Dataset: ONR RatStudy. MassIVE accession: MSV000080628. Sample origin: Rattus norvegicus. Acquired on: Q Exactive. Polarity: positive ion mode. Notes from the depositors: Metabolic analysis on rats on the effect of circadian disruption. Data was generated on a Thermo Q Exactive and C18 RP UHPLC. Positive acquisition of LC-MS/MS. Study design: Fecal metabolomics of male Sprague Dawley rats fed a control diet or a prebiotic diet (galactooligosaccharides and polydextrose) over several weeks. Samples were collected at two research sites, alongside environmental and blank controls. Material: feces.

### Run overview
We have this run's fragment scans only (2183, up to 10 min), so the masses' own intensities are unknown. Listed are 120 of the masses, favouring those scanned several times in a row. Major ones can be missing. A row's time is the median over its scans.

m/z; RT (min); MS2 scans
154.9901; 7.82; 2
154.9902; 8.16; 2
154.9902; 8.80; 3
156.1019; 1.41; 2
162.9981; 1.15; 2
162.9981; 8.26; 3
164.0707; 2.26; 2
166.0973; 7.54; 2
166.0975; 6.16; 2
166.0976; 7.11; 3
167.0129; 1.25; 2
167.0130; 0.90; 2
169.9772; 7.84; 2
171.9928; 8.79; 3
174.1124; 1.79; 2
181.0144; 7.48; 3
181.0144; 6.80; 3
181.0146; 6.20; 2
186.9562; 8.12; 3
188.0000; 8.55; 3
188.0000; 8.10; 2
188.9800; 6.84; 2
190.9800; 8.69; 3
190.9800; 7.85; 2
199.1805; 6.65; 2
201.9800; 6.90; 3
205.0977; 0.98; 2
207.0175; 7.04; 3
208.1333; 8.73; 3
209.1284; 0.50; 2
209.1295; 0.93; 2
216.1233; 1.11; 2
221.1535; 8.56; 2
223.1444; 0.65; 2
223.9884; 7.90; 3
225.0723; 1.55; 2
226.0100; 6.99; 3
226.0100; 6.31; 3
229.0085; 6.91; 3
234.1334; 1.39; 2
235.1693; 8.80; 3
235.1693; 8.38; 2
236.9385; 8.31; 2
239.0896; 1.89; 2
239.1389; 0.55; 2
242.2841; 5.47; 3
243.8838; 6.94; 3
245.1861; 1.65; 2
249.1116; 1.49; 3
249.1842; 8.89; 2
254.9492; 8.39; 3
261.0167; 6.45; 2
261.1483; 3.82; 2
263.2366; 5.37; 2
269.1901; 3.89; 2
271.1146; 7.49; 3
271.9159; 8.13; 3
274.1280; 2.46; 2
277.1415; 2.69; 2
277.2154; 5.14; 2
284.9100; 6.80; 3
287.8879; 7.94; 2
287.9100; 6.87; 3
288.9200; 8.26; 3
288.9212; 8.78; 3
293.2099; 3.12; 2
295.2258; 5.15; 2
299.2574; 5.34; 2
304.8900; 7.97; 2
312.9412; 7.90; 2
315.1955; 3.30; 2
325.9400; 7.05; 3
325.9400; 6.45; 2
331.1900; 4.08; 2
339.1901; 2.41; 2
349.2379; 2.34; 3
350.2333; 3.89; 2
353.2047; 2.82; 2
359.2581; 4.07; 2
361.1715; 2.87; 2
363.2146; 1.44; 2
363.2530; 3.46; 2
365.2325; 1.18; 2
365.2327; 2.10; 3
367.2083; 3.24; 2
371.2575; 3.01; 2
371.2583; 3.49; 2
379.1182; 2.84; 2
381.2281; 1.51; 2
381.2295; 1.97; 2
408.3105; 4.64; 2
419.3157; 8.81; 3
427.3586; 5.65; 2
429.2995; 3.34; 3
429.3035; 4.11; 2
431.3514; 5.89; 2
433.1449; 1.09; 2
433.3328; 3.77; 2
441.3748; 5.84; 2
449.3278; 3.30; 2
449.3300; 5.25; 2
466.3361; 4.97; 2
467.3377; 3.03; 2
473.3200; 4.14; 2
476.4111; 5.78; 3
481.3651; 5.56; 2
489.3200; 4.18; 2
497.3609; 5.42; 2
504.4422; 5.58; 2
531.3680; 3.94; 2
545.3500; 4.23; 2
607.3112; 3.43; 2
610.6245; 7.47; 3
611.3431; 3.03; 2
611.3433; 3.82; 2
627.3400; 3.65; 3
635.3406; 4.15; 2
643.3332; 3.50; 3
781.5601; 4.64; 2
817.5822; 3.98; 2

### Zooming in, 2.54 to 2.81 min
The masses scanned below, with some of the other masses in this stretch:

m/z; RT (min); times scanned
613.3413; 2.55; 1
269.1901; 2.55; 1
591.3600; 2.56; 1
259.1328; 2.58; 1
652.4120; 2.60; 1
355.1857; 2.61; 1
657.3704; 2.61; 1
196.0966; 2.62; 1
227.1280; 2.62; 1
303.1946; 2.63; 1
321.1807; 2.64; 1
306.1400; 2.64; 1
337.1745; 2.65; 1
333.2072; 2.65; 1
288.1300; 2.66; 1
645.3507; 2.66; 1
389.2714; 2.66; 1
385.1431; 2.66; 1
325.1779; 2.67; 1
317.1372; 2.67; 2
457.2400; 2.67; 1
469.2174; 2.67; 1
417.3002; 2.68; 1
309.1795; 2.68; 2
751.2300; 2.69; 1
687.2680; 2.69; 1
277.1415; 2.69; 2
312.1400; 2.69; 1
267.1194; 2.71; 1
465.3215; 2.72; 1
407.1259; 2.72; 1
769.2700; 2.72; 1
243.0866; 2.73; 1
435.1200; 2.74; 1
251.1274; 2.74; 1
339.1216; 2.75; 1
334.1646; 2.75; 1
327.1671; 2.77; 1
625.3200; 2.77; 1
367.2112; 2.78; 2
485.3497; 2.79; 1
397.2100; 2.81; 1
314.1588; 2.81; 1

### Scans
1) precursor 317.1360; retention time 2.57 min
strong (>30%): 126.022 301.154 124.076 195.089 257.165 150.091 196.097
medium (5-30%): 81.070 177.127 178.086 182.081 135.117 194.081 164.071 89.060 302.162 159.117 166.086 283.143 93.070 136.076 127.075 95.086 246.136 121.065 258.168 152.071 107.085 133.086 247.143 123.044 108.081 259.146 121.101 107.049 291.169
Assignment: Small ions: 159.117 C12H15+, 135.117 C10H15+, 108.081 C7H10N+, 107.085 C8H11+, 95.086 C7H11+, 93.070 C7H9+, 89.060 C4H9O2+, 81.070 C6H9+.

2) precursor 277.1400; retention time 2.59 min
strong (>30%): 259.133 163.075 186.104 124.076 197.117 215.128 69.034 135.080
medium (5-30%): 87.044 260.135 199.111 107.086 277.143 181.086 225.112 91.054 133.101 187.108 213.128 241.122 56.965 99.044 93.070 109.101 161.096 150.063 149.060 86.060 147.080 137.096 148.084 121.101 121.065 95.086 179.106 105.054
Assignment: Small ions: 109.101 C8H13+, 107.086 C8H11+, 105.054 C4H9O3+, 95.086 C7H11+, 93.070 C7H9+, 91.054 C7H7+, 87.044 C4H7O2+, 86.060 C4H8NO+, 69.034 C4H5O+.

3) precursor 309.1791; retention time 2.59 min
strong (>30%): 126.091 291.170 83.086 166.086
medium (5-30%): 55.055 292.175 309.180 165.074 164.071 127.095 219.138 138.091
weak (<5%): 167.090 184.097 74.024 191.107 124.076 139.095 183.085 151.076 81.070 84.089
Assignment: Neutral losses: H2O to 291.170. Tentative formulas, best first: C16H25N2O4+, score 0.52. If right, neutral C16H24N2O4, [M+H]+. If C16H25N2O4+: fragment formulas: 291.170 C16H23N2O3+, 219.138 C14H19O2+, 166.086 C9H12NO2+, 164.071 C9H10NO2+, 138.091 C8H12NO+, 126.091 C7H12NO+, 83.086 C6H11+, 55.055 C4H7+.

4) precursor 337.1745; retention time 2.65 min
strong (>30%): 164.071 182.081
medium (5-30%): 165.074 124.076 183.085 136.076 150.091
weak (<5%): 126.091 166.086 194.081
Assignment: Tentative formulas, best first: C17H25N2O5+, score 0.12.

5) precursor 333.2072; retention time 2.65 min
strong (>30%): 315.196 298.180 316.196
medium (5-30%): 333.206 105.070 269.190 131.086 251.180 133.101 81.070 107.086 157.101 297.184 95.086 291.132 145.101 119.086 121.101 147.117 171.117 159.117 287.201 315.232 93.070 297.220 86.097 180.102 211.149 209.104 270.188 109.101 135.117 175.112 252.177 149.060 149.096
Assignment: Neutral losses: H2O to 315.196, CH2O2 to 287.201. Small ions: 171.117 C13H15+, 159.117 C12H15+, 157.101 C12H13+, 147.117 C11H15+, 145.101 C11H13+, 135.117 C10H15+, 131.086 C10H11+, 119.086 C9H11+, 109.101 C8H13+, 107.086 C8H11+, 105.070 C8H9+, 95.086 C7H11+, 93.070 C7H9+, 86.097 C5H12N+, 81.070 C6H9+.

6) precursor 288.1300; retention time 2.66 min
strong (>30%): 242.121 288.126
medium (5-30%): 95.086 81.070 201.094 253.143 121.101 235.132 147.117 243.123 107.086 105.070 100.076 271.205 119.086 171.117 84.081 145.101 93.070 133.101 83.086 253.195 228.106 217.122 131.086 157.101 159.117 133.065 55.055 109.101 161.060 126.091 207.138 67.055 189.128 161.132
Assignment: Small ions: 131.086 C10H11+, 119.086 C9H11+, 109.101 C8H13+, 107.086 C8H11+, 105.070 C8H9+, 95.086 C7H11+, 93.070 C7H9+, 84.081 C5H10N+, 83.086 C6H11+, 81.070 C6H9+, 67.055 C5H7+, 55.055 C4H7+.

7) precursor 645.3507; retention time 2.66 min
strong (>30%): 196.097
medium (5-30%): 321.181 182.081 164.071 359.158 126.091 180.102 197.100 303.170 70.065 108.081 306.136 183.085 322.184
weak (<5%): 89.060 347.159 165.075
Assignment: Small ions: 108.081 C7H10N+, 70.065 C4H8N+.

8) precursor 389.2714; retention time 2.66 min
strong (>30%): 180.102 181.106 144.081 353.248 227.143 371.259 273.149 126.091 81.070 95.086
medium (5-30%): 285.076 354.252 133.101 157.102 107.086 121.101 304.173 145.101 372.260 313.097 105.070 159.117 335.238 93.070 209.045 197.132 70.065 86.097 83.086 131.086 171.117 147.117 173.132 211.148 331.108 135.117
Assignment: Neutral losses: H2O to 371.259. Small ions: 173.132 C13H17+, 171.117 C13H15+, 159.117 C12H15+, 157.102 C12H13+, 147.117 C11H15+, 145.101 C11H13+, 144.081 C10H10N+, 135.117 C10H15+, 131.086 C10H11+, 107.086 C8H11+, 105.070 C8H9+, 95.086 C7H11+, 93.070 C7H9+, 86.097 C5H12N+, 83.086 C6H11+, 81.070 C6H9+, 70.065 C4H8N+. Commonly read as 86.097 (leucine or isoleucine immonium), 70.065 (proline immonium), though other structures fit.

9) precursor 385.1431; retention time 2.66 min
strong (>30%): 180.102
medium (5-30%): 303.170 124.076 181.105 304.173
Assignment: Tentative formulas, best first: C17H25N2O6S+, score 0.24.

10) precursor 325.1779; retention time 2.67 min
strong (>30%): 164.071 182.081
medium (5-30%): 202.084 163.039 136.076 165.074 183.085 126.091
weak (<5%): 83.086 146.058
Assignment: Ion formula probably C19H26NaO3+. Another ion of the same compound would help confirm this. Much of the strong signal is not assigned to this ion.

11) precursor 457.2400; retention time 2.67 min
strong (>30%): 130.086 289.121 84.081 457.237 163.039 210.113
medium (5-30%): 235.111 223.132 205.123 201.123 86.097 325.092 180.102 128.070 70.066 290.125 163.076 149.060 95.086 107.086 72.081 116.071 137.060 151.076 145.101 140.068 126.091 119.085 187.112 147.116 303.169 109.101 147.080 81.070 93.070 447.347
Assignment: Small ions: 145.101 C11H13+, 119.085 C9H11+, 116.071 C5H10NO2+, 109.101 C8H13+, 107.086 C8H11+, 95.086 C7H11+, 93.070 C7H9+, 86.097 C5H12N+, 84.081 C5H10N+, 81.070 C6H9+, 72.081 C4H10N+, 70.066 C4H8N+. Commonly read as 86.097 (leucine or isoleucine immonium), 84.081 (lysine or pipecolate immonium), though other structures fit.

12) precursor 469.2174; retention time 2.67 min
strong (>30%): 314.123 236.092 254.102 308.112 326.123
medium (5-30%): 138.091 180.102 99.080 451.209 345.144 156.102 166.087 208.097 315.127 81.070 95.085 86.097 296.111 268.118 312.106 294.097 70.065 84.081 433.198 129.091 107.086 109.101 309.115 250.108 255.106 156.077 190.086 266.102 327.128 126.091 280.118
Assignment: Likely formula C22H32N2O9 ([M+H]+, ion C22H33N2O9+). Confidence 0.76.
Peak assignments:
451.209: C22H31N2O8+ loss of H2O
433.198: C22H29N2O7+ loss of 2 H2O
345.144: C15H23NO8+•
326.123: C15H20NO7+
314.123: C14H20NO7+
312.106: C14H18NO7+
308.112: C15H18NO6+
296.111: C14H18NO6+
294.097: C14H16NO6+
280.118: C14H18NO5+
268.118: C13H18NO5+
266.102: C13H16NO5+
254.102: C12H16NO5+
250.108: C13H16NO4+
236.092: C12H14NO4+
208.097: C11H14NO3+
190.086: C11H12NO2+
180.102: C10H14NO2+
166.087: C9H12NO2+
156.102: C8H14NO2+
138.091: C8H12NO+
129.091: C7H13O2+
126.091: C7H12NO+
109.101: C8H13+
107.086: C8H11+
99.080: C6H11O+
95.085: C7H11+
86.097: C5H12N+
84.081: C5H10N+
81.070: C6H9+
70.065: C4H8N+

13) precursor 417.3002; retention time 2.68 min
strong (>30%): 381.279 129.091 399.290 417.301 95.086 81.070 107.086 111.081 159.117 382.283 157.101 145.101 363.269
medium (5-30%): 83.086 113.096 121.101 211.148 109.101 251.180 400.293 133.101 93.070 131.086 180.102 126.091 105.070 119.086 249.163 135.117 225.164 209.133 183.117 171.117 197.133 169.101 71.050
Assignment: Ion formula probably C26H41O4+. Confidence 0.52.
Peak assignments:
417.301: precursor
399.290: C26H39O3+ loss of H2O
381.279: C26H37O2+ loss of 2 H2O
363.269: C26H35O+ loss of 3 H2O
225.164: C17H21+
211.148: C16H19+
209.133: C16H17+
197.133: C15H17+
183.117: C14H15+
171.117: C13H15+
169.101: C13H13+
159.117: C12H15+
157.101: C12H13+
145.101: C11H13+
135.117: C10H15+
131.086: C10H11+
129.091: C7H13O2+
119.086: C9H11+
113.096: C7H13O+
111.081: C7H11O+
109.101: C8H13+
107.086: C8H11+
105.070: C8H9+
95.086: C7H11+
93.070: C7H9+
83.086: C6H11+
81.070: C6H9+
71.050: C4H7O+

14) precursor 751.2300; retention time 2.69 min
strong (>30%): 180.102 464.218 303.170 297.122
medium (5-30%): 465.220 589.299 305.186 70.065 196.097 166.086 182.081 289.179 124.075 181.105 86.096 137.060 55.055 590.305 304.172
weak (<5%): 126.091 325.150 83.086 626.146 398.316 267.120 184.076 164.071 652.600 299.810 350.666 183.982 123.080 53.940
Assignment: Small ions: 86.096 C5H12N+, 70.065 C4H8N+, 55.055 C4H7+. Commonly read as 70.065 (proline immonium), though other structures fit.

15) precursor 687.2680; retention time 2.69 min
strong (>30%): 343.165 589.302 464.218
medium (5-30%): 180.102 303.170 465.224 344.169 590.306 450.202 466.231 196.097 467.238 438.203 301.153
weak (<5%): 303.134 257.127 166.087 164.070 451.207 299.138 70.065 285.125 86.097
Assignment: Ion formula probably C33H43N4O10S+. Confidence 0.54.
Peak assignments:
589.302: C33H41N4O6+ loss of H2O4S
450.202: C25H28N3O5+
438.203: C24H28N3O5+
303.170: C17H23N2O3+
196.097: C10H14NO3+
180.102: C10H14NO2+
166.087: C9H12NO2+
164.070: C9H10NO2+

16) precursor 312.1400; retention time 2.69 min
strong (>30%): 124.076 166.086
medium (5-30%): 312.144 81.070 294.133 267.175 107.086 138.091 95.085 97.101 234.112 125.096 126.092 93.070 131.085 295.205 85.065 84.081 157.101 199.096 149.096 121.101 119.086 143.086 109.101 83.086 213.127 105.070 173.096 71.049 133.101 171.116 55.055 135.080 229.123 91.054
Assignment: Small ions: 157.101 C12H13+, 143.086 C11H11+, 131.085 C10H11+, 119.086 C9H11+, 109.101 C8H13+, 107.086 C8H11+, 105.070 C8H9+, 97.101 C7H13+, 95.085 C7H11+, 93.070 C7H9+, 91.054 C7H7+, 84.081 C5H10N+, 83.086 C6H11+, 81.070 C6H9+, 71.049 C4H7O+, 55.055 C4H7+. Tentative formulas, best first: C10H22N3O8+, score 0.17; C13H23NNaO6+, score 0.12.

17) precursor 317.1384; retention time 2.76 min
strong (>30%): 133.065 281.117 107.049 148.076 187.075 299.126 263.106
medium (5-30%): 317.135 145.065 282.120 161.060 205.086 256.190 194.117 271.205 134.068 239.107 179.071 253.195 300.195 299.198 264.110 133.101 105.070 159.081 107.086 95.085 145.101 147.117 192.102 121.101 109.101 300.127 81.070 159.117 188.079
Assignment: Likely formula C18H20O5 ([M+H]+, ion C18H21O5+). Confidence 0.75.
Peak assignments:
317.135: precursor
299.126: C18H19O4+ loss of H2O
281.117: C18H17O3+ loss of 2 H2O
263.106: C18H15O2+ loss of 3 H2O
239.107: C16H15O2+ loss of C2H6O3
205.086: C12H13O3+
187.075: C12H11O2+
179.071: C10H11O3+
161.060: C10H9O2+
159.117: C12H15+
159.081: C11H11O+
147.117: C11H15+
145.101: C11H13+
145.065: C10H9O+
133.065: C9H9O+
109.101: C8H13+
107.086: C8H11+
107.049: C7H7O+
105.070: C8H9+
95.085: C7H11+
81.070: C6H9+

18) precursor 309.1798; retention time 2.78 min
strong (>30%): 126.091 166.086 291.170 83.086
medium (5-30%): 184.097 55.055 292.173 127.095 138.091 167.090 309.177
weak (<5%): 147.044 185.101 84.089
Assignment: Ion formula probably C16H25N2O4+. The call may need more than this one scan. Confidence 0.57.
Peak assignments:
291.170: C16H23N2O3+ loss of H2O
184.097: C9H14NO3+
166.086: C9H12NO2+
138.091: C8H12NO+
126.091: C7H12NO+
83.086: C6H11+
55.055: C4H7+

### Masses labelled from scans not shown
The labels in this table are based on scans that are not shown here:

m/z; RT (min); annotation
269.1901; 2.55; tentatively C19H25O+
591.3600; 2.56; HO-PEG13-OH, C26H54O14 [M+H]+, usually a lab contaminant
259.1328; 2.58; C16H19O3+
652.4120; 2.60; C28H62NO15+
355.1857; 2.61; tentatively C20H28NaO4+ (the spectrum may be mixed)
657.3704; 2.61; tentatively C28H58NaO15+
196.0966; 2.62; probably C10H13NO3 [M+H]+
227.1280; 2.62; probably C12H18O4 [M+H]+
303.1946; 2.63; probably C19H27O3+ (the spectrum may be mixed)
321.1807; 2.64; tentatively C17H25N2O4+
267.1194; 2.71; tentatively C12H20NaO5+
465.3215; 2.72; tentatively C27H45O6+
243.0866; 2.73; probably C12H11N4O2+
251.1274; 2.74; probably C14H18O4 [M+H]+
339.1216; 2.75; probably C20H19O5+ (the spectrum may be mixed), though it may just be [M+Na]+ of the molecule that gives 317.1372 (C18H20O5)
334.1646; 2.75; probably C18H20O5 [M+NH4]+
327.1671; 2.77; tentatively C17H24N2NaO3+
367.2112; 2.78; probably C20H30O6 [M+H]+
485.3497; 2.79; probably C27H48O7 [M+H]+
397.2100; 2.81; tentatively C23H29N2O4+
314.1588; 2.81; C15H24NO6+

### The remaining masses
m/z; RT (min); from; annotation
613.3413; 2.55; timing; probably [M+Na]+ of the molecule that gives 591.3600 (HO-PEG13-OH), usually a lab contaminant
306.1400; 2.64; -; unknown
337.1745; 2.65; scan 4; unknown
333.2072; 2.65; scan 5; unknown
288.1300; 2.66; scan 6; unknown
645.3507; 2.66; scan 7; unknown
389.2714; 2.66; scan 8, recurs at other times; unknown (perhaps background, or a peak's tail)
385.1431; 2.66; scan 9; unknown
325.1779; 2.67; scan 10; tentatively C19H26NaO3+ (the spectrum may be mixed)
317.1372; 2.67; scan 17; probably C18H20O5 [M+H]+
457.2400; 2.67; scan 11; unknown
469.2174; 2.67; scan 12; probably C22H32N2O9 [M+H]+
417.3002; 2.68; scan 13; tentatively C26H41O4+
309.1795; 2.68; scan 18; tentatively C16H25N2O4+
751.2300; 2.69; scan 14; unknown
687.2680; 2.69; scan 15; tentatively C33H43N4O10S+
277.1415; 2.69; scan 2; unknown
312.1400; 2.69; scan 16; unknown
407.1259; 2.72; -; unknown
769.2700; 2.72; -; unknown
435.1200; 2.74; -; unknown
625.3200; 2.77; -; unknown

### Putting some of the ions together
- At 2.56 min, 2 masses probably come from one molecule, HO-PEG13-OH (C26H54O14), usually a lab contaminant: 591.3600 [M+H]+ and 613.3413 [M+Na]+.